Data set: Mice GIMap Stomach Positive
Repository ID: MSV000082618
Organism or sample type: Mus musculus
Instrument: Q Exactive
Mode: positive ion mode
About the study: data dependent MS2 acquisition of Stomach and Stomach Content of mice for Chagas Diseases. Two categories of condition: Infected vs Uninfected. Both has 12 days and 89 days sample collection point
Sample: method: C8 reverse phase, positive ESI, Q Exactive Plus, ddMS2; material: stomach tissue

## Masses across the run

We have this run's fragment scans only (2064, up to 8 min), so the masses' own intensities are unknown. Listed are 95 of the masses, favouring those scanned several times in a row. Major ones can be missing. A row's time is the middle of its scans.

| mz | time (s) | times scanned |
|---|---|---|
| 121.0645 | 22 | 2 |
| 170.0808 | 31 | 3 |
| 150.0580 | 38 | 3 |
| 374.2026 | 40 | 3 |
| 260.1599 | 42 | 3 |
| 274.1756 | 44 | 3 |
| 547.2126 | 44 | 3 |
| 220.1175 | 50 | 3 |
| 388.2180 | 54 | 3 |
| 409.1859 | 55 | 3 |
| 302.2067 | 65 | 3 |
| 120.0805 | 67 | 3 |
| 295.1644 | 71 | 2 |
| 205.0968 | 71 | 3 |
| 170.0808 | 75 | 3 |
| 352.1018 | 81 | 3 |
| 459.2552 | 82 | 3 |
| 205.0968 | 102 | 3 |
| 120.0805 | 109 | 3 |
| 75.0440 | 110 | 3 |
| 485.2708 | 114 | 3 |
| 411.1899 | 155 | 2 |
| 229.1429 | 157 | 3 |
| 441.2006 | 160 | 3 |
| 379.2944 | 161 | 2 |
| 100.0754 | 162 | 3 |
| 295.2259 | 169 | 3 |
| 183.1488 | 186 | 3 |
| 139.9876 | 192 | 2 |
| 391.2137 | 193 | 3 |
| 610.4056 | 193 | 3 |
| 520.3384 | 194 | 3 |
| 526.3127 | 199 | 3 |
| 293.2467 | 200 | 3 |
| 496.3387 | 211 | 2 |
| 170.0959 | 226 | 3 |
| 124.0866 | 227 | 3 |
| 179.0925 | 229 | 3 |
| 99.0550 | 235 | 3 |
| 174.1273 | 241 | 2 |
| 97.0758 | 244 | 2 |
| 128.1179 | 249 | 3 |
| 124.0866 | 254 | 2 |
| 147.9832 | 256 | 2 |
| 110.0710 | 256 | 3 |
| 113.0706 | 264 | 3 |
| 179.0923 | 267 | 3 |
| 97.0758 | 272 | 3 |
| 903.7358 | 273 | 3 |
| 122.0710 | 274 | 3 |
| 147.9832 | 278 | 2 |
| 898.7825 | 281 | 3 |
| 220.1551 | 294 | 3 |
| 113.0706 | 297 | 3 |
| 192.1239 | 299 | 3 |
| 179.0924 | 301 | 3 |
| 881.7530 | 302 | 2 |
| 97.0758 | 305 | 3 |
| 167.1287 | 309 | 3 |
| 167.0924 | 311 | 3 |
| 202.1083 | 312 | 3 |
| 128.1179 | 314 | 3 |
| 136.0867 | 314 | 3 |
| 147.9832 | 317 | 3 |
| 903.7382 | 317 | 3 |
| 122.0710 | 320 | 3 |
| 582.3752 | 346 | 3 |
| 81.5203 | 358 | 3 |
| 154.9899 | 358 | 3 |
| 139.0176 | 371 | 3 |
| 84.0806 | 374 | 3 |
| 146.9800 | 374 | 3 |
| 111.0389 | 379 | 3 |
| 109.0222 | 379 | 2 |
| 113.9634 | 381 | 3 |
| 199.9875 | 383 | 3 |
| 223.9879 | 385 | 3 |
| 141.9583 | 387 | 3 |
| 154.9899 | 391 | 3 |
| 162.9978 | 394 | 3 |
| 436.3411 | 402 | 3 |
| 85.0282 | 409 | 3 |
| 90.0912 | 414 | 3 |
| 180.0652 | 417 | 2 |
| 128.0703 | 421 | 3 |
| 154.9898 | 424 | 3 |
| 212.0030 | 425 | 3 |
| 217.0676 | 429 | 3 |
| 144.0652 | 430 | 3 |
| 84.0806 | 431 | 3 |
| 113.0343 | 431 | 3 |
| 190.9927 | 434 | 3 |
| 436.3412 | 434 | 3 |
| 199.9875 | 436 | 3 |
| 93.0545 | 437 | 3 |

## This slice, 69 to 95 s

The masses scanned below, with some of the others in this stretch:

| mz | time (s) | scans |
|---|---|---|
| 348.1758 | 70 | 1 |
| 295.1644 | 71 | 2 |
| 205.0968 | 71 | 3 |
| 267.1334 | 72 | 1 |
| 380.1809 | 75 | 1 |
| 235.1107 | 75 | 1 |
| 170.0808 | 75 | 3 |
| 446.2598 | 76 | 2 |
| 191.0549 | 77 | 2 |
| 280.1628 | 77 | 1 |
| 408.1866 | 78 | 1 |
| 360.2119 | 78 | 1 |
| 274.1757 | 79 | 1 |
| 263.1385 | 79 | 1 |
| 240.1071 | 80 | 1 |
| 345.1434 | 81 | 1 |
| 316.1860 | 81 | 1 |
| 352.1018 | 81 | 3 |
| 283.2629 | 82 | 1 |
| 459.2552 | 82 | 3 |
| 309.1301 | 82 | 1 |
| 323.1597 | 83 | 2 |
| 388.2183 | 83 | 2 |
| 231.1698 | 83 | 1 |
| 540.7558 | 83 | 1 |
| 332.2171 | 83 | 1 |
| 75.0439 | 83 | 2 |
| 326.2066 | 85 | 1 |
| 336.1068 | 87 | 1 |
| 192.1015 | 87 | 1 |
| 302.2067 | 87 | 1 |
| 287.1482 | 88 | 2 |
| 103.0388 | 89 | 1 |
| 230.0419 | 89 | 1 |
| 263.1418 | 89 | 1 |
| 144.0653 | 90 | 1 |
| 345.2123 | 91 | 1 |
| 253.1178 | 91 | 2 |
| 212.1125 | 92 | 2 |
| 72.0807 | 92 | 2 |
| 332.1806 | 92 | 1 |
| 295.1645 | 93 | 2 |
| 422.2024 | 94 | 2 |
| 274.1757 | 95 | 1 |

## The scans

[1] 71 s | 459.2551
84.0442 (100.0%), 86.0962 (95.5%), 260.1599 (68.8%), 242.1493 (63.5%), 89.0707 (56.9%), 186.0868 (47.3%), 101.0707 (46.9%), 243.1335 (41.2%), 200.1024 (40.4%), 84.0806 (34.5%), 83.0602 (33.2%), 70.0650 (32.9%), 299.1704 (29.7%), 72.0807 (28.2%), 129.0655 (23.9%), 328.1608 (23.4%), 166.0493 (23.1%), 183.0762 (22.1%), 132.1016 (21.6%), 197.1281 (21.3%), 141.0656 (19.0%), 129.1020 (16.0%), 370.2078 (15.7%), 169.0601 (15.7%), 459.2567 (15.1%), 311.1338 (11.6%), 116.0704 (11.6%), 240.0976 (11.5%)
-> C19H35N6O7+; most likely C19H34N6O7 as [M+H]+. No structure assigned. Confidence 0.91.
Fragment ions: 70.0650 C4H8N+ | 72.0807 C4H10N+ | 83.0602 C4H7N2+ | 84.0442 C4H6NO+ | 84.0806 C5H10N+ | 86.0962 C5H12N+ | 89.0707 C3H9N2O+ | 101.0707 C4H9N2O+ | 116.0704 C5H10NO2+ | 129.0655 C5H9N2O2+ | 129.1020 C6H13N2O+ | 132.1016 C6H14NO2+ | 141.0656 C6H9N2O2+ | 166.0493 C8H8NO3+ | 169.0601 C7H9N2O3+ | 183.0762 C8H11N2O3+ | 186.0868 C7H12N3O3+ | 197.1281 C10H17N2O2+ | 200.1024 C8H14N3O3+ | 240.0976 C10H14N3O4+ | 242.1493 C11H20N3O3+ | 243.1335 C11H19N2O4+ | 260.1599 C11H22N3O4+ | 299.1704 C13H23N4O4+ | 311.1338 C13H19N4O5+ | 328.1608 C13H22N5O5+ | 370.2078 C16H28N5O5+ (C3H7NO2 lost) | 459.2567 C19H35N6O7+ (precursor)

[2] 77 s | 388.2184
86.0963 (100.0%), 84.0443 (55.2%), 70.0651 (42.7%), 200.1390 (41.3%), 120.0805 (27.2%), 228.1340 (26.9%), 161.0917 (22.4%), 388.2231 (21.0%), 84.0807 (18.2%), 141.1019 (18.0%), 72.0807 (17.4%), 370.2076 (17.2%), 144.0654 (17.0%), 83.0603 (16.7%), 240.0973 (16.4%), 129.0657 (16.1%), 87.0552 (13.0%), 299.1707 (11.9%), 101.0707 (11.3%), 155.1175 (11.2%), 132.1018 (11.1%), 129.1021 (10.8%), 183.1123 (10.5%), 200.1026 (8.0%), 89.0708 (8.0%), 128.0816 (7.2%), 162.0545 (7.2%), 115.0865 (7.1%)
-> C16H30N5O6+; most likely C16H29N5O6 as [M+H]+. No structure assigned. Confidence 0.99.
Fragment ions: 70.0651 C4H8N+ | 72.0807 C4H10N+ | 83.0603 C4H7N2+ | 84.0443 C4H6NO+ | 84.0807 C5H10N+ | 86.0963 C5H12N+ | 87.0552 C3H7N2O+ | 89.0708 C3H9N2O+ | 101.0707 C4H9N2O+ | 115.0865 C5H11N2O+ | 120.0805 C8H10N+ | 128.0816 C5H10N3O+ | 129.0657 C5H9N2O2+ | 129.1021 C6H13N2O+ | 132.1018 C6H14NO2+ | 141.1019 C7H13N2O+ | 144.0654 C6H10NO3+ | 155.1175 C8H15N2O+ | 161.0917 C6H13N2O3+ | 162.0545 C9H8NO2+ | 183.1123 C9H15N2O2+ | 200.1026 C8H14N3O3+ | 200.1390 C9H18N3O2+ | 228.1340 C10H18N3O3+ | 240.0973 C10H14N3O4+ | 299.1707 C13H23N4O4+ (C3H7NO2 lost) | 370.2076 C16H28N5O5+ (H2O lost)

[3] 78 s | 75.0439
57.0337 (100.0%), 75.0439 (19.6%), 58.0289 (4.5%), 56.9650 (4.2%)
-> C3H7O2+; most likely C3H6O2 as [M+H]+. No structure assigned. Confidence 0.98.
Fragment ions: 57.0337 C3H5O+ (H2O lost) | 75.0439 C3H7O2+ (precursor)
Chance of each structure: propionate, CCC(=O)O as [M+H]+ 0.21 | Reuterin, O=CCCO as [M+H]+ 0.13 | Hydroxyacetone, CC(=O)CO as [M+H]+ 0.11 | Glycerol, OCC(O)CO as [M+H-H2O]+ 0.05 | not listed 0.50

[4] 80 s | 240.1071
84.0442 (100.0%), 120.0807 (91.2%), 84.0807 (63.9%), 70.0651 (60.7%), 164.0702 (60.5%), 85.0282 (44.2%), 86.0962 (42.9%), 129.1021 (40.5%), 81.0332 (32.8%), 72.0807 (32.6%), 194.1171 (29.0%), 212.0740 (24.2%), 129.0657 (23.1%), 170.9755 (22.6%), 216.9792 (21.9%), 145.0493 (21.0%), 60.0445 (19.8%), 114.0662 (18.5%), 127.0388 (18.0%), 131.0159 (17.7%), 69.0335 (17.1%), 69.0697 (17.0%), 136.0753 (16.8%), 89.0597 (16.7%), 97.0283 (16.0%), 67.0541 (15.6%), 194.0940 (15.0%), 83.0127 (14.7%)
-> Neutral losses: C6H12O6 to 60.0445. Fragments with one fitting formula: 129.1021 C6H13N2O+, 129.0657 C5H9N2O2+, 120.0807 C8H10N+, 114.0662 C4H8N3O+, 97.0283 C5H5O2+, 89.0597 C4H9O2+, 85.0282 C4H5O2+, 84.0807 C5H10N+, 84.0442 C4H6NO+, 83.0127 C4H3O2+, 72.0807 C4H10N+, 70.0651 C4H8N+, 69.0697 C5H9+, 69.0335 C4H5O+, 67.0541 C5H7+, 60.0445 C2H6NO+. Possible markers: 120.0807 (phenylalanine immonium), 89.0597 (polyethylene glycol unit), 84.0807 (lysine or pipecolate immonium). Tentative formulas, best first: C8H18NO7+, score 0.34. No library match.

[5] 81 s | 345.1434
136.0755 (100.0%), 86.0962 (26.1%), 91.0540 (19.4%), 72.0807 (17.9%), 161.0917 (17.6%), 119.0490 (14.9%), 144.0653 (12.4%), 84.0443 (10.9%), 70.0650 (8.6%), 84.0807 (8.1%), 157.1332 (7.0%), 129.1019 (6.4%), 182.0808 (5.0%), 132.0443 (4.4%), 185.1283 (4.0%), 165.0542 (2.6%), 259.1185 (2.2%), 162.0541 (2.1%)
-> [M+H]+ of C18H20N2O5; probably Tyr-Tyr, NC(Cc1ccc(O)cc1)C(=O)NC(Cc1ccc(O)cc1)C(=O)O or a near isomer. Confidence 0.76. Likely class: Carboxylic acids and derivatives.
Fragment ions: 70.0650 C4H8N+ | 72.0807 C4H10N+ | 84.0443 C4H6NO+ | 84.0807 C5H10N+ | 86.0962 C5H12N+ | 91.0540 C7H7+ | 119.0490 C8H7O+ | 129.1019 C6H13N2O+ | 132.0443 C8H6NO+ | 136.0755 C8H10NO+ | 144.0653 C6H10NO3+ | 161.0917 C6H13N2O3+ | 182.0808 C9H12NO3+

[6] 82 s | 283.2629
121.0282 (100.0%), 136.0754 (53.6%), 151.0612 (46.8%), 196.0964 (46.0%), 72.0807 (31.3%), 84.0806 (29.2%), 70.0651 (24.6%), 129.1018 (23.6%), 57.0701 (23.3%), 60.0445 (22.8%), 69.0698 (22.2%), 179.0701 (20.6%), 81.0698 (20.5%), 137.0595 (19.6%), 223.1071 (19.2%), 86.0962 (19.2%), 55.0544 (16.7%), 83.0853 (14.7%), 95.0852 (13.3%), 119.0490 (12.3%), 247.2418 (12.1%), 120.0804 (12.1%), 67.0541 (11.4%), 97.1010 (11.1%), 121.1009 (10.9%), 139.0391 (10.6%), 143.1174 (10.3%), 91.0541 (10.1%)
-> Neutral losses: 2 H2O to 247.2418. Fragments with one fitting formula: 97.1010 C7H13+, 95.0852 C7H11+, 83.0853 C6H11+, 81.0698 C6H9+, 72.0807 C4H10N+, 70.0651 C4H8N+, 69.0698 C5H9+, 67.0541 C5H7+, 60.0445 C2H6NO+, 57.0701 C4H9+, 55.0544 C4H7+. Possible markers: 70.0651 (proline immonium). No formula scored well. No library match.

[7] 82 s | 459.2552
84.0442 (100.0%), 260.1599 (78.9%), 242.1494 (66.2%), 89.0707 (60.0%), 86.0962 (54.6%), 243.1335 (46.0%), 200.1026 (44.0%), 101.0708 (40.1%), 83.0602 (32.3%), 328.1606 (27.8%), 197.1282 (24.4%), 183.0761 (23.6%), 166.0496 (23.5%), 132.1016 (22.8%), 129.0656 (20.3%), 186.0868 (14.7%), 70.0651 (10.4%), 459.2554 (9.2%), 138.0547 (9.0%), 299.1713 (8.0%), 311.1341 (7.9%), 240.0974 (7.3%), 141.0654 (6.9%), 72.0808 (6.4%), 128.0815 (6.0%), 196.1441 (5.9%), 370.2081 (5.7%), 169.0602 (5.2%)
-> C19H35N6O7+; most likely C19H34N6O7 as [M+H]+. No structure assigned. Confidence 0.89.
Fragment ions: 70.0651 C4H8N+ | 72.0808 C4H10N+ | 83.0602 C4H7N2+ | 84.0442 C4H6NO+ | 86.0962 C5H12N+ | 89.0707 C3H9N2O+ | 101.0708 C4H9N2O+ | 128.0815 C5H10N3O+ | 129.0656 C5H9N2O2+ | 132.1016 C6H14NO2+ | 138.0547 C7H8NO2+ | 141.0654 C6H9N2O2+ | 166.0496 C8H8NO3+ | 169.0602 C7H9N2O3+ | 183.0761 C8H11N2O3+ | 186.0868 C7H12N3O3+ | 196.1441 C10H18N3O+ | 197.1282 C10H17N2O2+ | 200.1026 C8H14N3O3+ | 240.0974 C10H14N3O4+ | 242.1494 C11H20N3O3+ | 243.1335 C11H19N2O4+ | 260.1599 C11H22N3O4+ | 299.1713 C13H23N4O4+ | 311.1341 C13H19N4O5+ | 328.1606 C13H22N5O5+ | 370.2081 C16H28N5O5+ (C3H7NO2 lost) | 459.2554 C19H35N6O7+ (precursor)

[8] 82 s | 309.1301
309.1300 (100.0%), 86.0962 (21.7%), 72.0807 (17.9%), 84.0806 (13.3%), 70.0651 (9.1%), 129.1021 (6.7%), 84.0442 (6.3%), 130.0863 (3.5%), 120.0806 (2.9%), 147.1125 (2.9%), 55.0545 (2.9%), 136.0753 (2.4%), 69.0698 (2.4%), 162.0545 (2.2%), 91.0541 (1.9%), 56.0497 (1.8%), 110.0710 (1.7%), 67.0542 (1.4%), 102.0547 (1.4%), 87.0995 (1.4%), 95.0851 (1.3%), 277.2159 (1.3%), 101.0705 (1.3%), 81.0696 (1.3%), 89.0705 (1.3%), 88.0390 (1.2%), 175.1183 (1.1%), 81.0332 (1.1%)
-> Fragments with one fitting formula: 147.1125 C6H15N2O2+, 136.0753 C8H10NO+, 130.0863 C6H12NO2+, 129.1021 C6H13N2O+, 120.0806 C8H10N+, 110.0710 C5H8N3+, 102.0547 C4H8NO2+, 101.0705 C4H9N2O+, 95.0851 C7H11+, 91.0541 C7H7+, 89.0705 C3H9N2O+, 88.0390 C3H6NO2+, 86.0962 C5H12N+, 84.0806 C5H10N+, 84.0442 C4H6NO+, 81.0696 C6H9+, 81.0332 C5H5O+, 72.0807 C4H10N+, 70.0651 C4H8N+, 69.0698 C5H9+, 67.0542 C5H7+, 56.0497 C3H6N+, 55.0545 C4H7+. Possible markers: 86.0962 (leucine or isoleucine immonium), 84.0806 (lysine or pipecolate immonium), 84.0442 (glutamate or glutamine fragment). Tentative formulas, best first: C12H17N6O4+, score 0.42. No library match.

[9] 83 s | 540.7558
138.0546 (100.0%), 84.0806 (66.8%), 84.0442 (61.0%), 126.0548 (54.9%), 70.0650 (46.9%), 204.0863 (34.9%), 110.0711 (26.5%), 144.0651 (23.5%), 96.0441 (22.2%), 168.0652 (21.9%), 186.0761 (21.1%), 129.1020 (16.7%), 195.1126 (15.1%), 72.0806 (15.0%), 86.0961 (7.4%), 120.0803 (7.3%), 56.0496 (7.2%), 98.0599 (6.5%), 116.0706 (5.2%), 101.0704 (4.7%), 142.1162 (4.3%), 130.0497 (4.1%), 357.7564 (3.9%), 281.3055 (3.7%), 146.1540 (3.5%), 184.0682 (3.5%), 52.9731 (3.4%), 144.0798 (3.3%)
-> Fragments with one fitting formula: 168.0652 C8H10NO3+, 144.0651 C6H10NO3+, 138.0546 C7H8NO2+, 129.1020 C6H13N2O+, 126.0548 C6H8NO2+, 120.0803 C8H10N+, 116.0706 C5H10NO2+, 110.0711 C5H8N3+, 98.0599 C5H8NO+, 96.0441 C5H6NO+, 86.0961 C5H12N+, 84.0806 C5H10N+, 84.0442 C4H6NO+, 72.0806 C4H10N+, 70.0650 C4H8N+, 56.0496 C3H6N+. Possible markers: 110.0711 (histidine immonium), 84.0806 (lysine or pipecolate immonium), 84.0442 (glutamate or glutamine fragment). No formula scored well. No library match.

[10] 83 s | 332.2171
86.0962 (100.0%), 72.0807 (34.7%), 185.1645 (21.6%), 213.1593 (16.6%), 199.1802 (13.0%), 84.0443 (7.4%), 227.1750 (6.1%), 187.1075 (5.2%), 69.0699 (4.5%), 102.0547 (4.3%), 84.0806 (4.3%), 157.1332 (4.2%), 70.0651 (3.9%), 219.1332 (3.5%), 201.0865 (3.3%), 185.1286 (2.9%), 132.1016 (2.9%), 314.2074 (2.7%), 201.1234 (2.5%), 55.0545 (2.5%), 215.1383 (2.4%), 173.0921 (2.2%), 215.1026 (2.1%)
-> C15H30N3O5+; most likely C15H29N3O5 as [M+H]+. No structure assigned. Confidence 0.98. Likely class: Polypeptides.
Fragment ions: 69.0699 C5H9+ | 72.0807 C4H10N+ | 84.0443 C4H6NO+ | 84.0806 C5H10N+ | 86.0962 C5H12N+ | 102.0547 C4H8NO2+ | 157.1332 C8H17N2O+ | 185.1645 C10H21N2O+ | 187.1075 C8H15N2O3+ | 199.1802 C11H23N2O+ | 213.1593 C11H21N2O2+ | 227.1750 C12H23N2O2+
Chance of each structure for C15H29N3O5 [M+H]+: Ile-Ile-Ser, CCC(C)C(N)C(=O)NC(C(=O)NC(CO)C(=O)O)C(C)CC 0.09 | Ile-Leu-Ser, CCC(C)C(N)C(=O)NC(CC(C)C)C(=O)NC(CO)C(=O)O 0.08 | Leu-Ile-Ser, CCC(C)C(NC(=O)C(N)CC(C)C)C(=O)NC(CO)C(=O)O 0.07 | Leu-Leu-Ser, CC(C)CC(N)C(=O)NC(CC(C)C)C(=O)NC(CO)C(=O)O 0.05 | not listed 0.71

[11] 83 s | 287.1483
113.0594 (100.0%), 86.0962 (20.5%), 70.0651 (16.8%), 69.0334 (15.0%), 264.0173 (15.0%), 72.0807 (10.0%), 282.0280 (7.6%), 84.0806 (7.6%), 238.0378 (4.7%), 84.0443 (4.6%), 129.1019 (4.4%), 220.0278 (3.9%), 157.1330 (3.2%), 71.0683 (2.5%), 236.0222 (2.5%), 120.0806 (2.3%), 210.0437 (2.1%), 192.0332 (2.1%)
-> Fragments with one fitting formula: 113.0594 C6H9O2+, 86.0962 C5H12N+, 84.0806 C5H10N+, 72.0807 C4H10N+, 70.0651 C4H8N+, 69.0334 C4H5O+. Possible markers: 86.0962 (leucine or isoleucine immonium), 70.0651 (proline immonium). No formula scored well. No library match.

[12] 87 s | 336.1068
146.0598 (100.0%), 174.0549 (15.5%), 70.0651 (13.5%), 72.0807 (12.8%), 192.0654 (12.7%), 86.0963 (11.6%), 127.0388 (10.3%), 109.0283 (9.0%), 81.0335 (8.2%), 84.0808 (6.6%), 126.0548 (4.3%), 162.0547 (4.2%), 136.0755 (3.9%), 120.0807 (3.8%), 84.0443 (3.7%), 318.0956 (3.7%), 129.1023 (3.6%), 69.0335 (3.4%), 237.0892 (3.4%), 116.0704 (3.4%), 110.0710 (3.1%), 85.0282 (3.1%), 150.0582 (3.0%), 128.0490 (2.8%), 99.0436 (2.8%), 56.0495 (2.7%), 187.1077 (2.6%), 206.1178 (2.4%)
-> Composition C16H18NO7+; not identified further. Confidence 1.00.
Fragment ions: 70.0651 C4H8N+ | 72.0807 C4H10N+ | 81.0335 C5H5O+ | 84.0808 C5H10N+ | 86.0963 C5H12N+ | 109.0283 C6H5O2+ | 126.0548 C6H8NO2+ | 127.0388 C6H7O3+ | 146.0598 C9H8NO+ | 162.0547 C9H8NO2+ | 174.0549 C10H8NO2+ | 192.0654 C10H10NO3+
Chance of each structure for C16H19NO8 [M+H-H2O]+: 2-oxindole-3-acetyl-glucose, O=C(CC1C(=O)Nc2ccccc21)OC1OC(CO)C(O)C(O)C1O 0.08 | O=C(CC1C(=O)Nc2ccccc21)OCC1OC(O)C(O)C(O)C1O (in silico) 0.05 | not listed 0.87

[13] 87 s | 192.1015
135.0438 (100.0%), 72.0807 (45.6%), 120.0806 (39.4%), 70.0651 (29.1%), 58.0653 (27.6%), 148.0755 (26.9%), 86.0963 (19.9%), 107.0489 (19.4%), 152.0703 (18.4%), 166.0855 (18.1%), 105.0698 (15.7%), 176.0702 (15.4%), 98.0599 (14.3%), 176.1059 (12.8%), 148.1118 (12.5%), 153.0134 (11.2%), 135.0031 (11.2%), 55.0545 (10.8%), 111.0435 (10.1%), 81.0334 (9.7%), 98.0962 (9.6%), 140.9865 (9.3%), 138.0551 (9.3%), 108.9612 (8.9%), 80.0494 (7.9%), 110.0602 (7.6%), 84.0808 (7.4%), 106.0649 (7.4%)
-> Ion formula probably C11H14NO2+. Confidence 0.85.
Fragment ions: 55.0545 C4H7+ | 58.0653 C3H8N+ | 70.0651 C4H8N+ | 72.0807 C4H10N+ | 80.0494 C5H6N+ | 81.0334 C5H5O+ | 84.0808 C5H10N+ | 98.0599 C5H8NO+ (C6H6O lost) | 105.0698 C8H9+ (C3H5NO2 lost) | 106.0649 C7H8N+ (C4H6O2 lost) | 107.0489 C7H7O+ (C4H7NO lost) | 110.0602 C6H8NO+ (C5H6O lost) | 111.0435 C6H7O2+ (C5H7N lost) | 120.0806 C8H10N+ (C3H4O2 lost) | 135.0438 C8H7O2+ (C3H7N lost) | 138.0551 C7H8NO2+ (C4H6 lost) | 148.0755 C9H10NO+ (C2H4O lost) | 148.1118 C10H14N+ (CO2 lost) | 152.0703 C8H10NO2+ (C3H4 lost) | 166.0855 C9H12NO2+ (C2H2 lost) | 176.0702 C10H10NO2+ (CH4 lost)

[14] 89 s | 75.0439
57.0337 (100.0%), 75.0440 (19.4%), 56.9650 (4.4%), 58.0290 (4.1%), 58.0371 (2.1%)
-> C3H7O2+; most likely C3H6O2 as [M+H]+. No structure assigned. Confidence 0.98.
Fragment ions: 57.0337 C3H5O+ (H2O lost) | 75.0440 C3H7O2+ (precursor)
Chance of each structure: propionate, CCC(=O)O as [M+H]+ 0.21 | Reuterin, O=CCCO as [M+H]+ 0.13 | Hydroxyacetone, CC(=O)CO as [M+H]+ 0.11 | Glycerol, OCC(O)CO as [M+H-H2O]+ 0.05 | not listed 0.50

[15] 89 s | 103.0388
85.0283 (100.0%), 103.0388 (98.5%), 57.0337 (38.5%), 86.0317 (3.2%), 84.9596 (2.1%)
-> Ion formula probably C4H7O3+. Confidence 0.58.
Fragment ions: 57.0337 C3H5O+ (CH2O2 lost) | 85.0283 C4H5O2+ (H2O lost) | 103.0388 C4H7O3+ (precursor)

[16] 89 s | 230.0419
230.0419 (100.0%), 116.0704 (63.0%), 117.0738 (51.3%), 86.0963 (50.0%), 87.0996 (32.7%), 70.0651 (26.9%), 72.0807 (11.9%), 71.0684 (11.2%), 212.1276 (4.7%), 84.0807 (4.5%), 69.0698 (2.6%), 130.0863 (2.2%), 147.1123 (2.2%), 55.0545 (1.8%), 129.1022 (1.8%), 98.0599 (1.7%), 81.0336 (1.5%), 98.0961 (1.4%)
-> Ion formula probably C10H9NNaO4+. This ion alone may not settle the call. Much of the strong signal is not assigned to this ion.

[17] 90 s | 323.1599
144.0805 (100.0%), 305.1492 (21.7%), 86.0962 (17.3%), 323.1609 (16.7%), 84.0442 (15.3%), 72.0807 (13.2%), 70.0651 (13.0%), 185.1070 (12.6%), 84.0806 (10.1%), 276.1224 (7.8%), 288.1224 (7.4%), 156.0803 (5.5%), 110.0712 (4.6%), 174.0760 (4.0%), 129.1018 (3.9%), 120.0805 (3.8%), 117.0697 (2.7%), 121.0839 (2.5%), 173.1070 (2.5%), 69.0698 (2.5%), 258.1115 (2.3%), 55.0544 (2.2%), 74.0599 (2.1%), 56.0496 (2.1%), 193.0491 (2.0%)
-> C16H23N2O5+; most likely C16H22N2O5 as [M+H]+. No structure assigned. Confidence 0.92.
Fragment ions: 70.0651 C4H8N+ | 72.0807 C4H10N+ | 84.0442 C4H6NO+ | 84.0806 C5H10N+ | 86.0962 C5H12N+ | 144.0805 C10H10N+ | 156.0803 C11H10N+ | 185.1070 C12H13N2+ | 276.1224 C15H18NO4+ (CH5NO lost) | 288.1224 C16H18NO4+ (H2O + NH3 lost) | 305.1492 C16H21N2O4+ (H2O lost) | 323.1609 C16H23N2O5+ (precursor)
Chance of each structure for C16H22N2O5 [M+H]+: OCC1OC(O)C(NCCc2c[nH]c3ccccc23)C(O)C1O (in silico) 0.07 | NCCc1cn(C2OC(CO)C(O)C(O)C2O)c2ccccc12 0.06 | OCC1OC(NCCc2c[nH]c3ccccc23)C(O)C(O)C1O (in silico) 0.03 | not listed 0.84

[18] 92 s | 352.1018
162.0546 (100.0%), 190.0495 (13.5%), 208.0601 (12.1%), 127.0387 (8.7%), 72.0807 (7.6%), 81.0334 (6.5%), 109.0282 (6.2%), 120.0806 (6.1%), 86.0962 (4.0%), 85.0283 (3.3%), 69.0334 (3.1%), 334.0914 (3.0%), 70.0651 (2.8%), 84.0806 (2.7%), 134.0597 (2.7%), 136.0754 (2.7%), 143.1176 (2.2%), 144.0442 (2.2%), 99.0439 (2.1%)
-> Composition C16H18NO8+; not identified further. Confidence 0.99.
Fragment ions: 72.0807 C4H10N+ | 81.0334 C5H5O+ | 86.0962 C5H12N+ | 109.0282 C6H5O2+ | 120.0806 C8H10N+ | 127.0387 C6H7O3+ | 162.0546 C9H8NO2+ | 190.0495 C10H8NO3+ | 208.0601 C10H10NO4+

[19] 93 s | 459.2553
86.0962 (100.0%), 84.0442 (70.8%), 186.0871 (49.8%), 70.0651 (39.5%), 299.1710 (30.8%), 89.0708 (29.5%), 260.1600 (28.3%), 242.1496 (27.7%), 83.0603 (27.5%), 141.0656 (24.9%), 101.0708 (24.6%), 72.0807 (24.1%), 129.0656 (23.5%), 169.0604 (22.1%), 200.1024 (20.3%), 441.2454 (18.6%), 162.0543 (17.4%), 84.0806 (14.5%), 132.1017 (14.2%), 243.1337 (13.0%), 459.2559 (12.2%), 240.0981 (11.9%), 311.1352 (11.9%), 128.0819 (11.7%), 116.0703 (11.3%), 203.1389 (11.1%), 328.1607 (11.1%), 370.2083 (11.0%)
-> C19H35N6O7+; most likely C19H34N6O7 as [M+H]+. No structure assigned. Confidence 0.91.
Fragment ions: 70.0651 C4H8N+ | 72.0807 C4H10N+ | 83.0603 C4H7N2+ | 84.0442 C4H6NO+ | 84.0806 C5H10N+ | 86.0962 C5H12N+ | 89.0708 C3H9N2O+ | 101.0708 C4H9N2O+ | 116.0703 C5H10NO2+ | 128.0819 C5H10N3O+ | 129.0656 C5H9N2O2+ | 132.1017 C6H14NO2+ | 141.0656 C6H9N2O2+ | 162.0543 C9H8NO2+ | 169.0604 C7H9N2O3+ | 186.0871 C7H12N3O3+ | 200.1024 C8H14N3O3+ | 203.1389 C9H19N2O3+ | 240.0981 C10H14N3O4+ | 242.1496 C11H20N3O3+ | 243.1337 C11H19N2O4+ | 260.1600 C11H22N3O4+ | 299.1710 C13H23N4O4+ | 311.1352 C13H19N4O5+ | 328.1607 C13H22N5O5+ | 370.2083 C16H28N5O5+ (C3H7NO2 lost) | 441.2454 C19H33N6O6+ (H2O lost) | 459.2559 C19H35N6O7+ (precursor)

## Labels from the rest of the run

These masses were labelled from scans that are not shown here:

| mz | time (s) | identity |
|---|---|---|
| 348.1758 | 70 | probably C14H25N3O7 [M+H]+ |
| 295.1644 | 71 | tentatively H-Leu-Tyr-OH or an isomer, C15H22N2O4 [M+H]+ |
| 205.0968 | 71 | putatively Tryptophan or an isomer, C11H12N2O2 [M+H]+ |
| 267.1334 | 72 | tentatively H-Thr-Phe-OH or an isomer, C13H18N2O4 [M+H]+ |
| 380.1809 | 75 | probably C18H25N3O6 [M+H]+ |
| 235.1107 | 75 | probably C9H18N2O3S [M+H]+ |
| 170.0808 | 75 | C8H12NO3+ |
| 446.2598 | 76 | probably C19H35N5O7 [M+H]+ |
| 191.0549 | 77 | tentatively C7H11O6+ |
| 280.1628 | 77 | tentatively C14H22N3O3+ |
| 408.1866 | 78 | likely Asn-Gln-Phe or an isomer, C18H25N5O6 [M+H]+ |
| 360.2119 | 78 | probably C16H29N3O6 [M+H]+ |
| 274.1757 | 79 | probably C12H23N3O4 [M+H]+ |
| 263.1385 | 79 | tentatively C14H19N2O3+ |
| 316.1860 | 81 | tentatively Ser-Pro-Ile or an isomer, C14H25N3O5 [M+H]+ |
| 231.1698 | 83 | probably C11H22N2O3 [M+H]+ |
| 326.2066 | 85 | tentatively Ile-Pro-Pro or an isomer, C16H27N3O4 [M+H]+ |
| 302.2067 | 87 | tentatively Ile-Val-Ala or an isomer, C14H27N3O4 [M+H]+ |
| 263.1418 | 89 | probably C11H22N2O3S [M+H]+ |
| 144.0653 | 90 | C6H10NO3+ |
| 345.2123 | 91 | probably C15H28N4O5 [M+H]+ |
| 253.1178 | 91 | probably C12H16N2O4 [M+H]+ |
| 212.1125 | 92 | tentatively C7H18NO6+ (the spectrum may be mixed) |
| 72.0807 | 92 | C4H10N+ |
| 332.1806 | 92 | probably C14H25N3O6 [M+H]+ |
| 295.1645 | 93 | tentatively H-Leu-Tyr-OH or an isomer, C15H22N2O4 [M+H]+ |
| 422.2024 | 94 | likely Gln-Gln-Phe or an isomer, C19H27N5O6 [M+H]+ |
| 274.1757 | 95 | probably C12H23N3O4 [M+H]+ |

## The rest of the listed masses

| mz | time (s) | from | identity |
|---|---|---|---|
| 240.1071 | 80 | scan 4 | no label |
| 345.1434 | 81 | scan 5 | likely Tyr-Tyr or an isomer, C18H20N2O5 [M+H]+ |
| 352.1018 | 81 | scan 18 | C16H18NO8+ |
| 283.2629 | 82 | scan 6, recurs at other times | no label (perhaps background, or a peak's tail) |
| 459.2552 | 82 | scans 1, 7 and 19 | probably C19H34N6O7 [M+H]+ |
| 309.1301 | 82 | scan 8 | no label |
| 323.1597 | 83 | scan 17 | probably C16H22N2O5 [M+H]+ |
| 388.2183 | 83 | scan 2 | probably C16H29N5O6 [M+H]+ |
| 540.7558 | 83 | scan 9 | no label |
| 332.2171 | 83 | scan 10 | probably C15H29N3O5 [M+H]+ |
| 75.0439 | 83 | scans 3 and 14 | probably C3H6O2 [M+H]+ |
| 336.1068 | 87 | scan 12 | C16H18NO7+ |
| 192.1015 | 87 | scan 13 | tentatively C11H14NO2+ |
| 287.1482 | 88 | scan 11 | no label |
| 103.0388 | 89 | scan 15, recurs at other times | tentatively C4H7O3+ (perhaps background, or a peak's tail) |
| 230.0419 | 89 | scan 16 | tentatively C10H9NNaO4+ (the spectrum may be mixed) |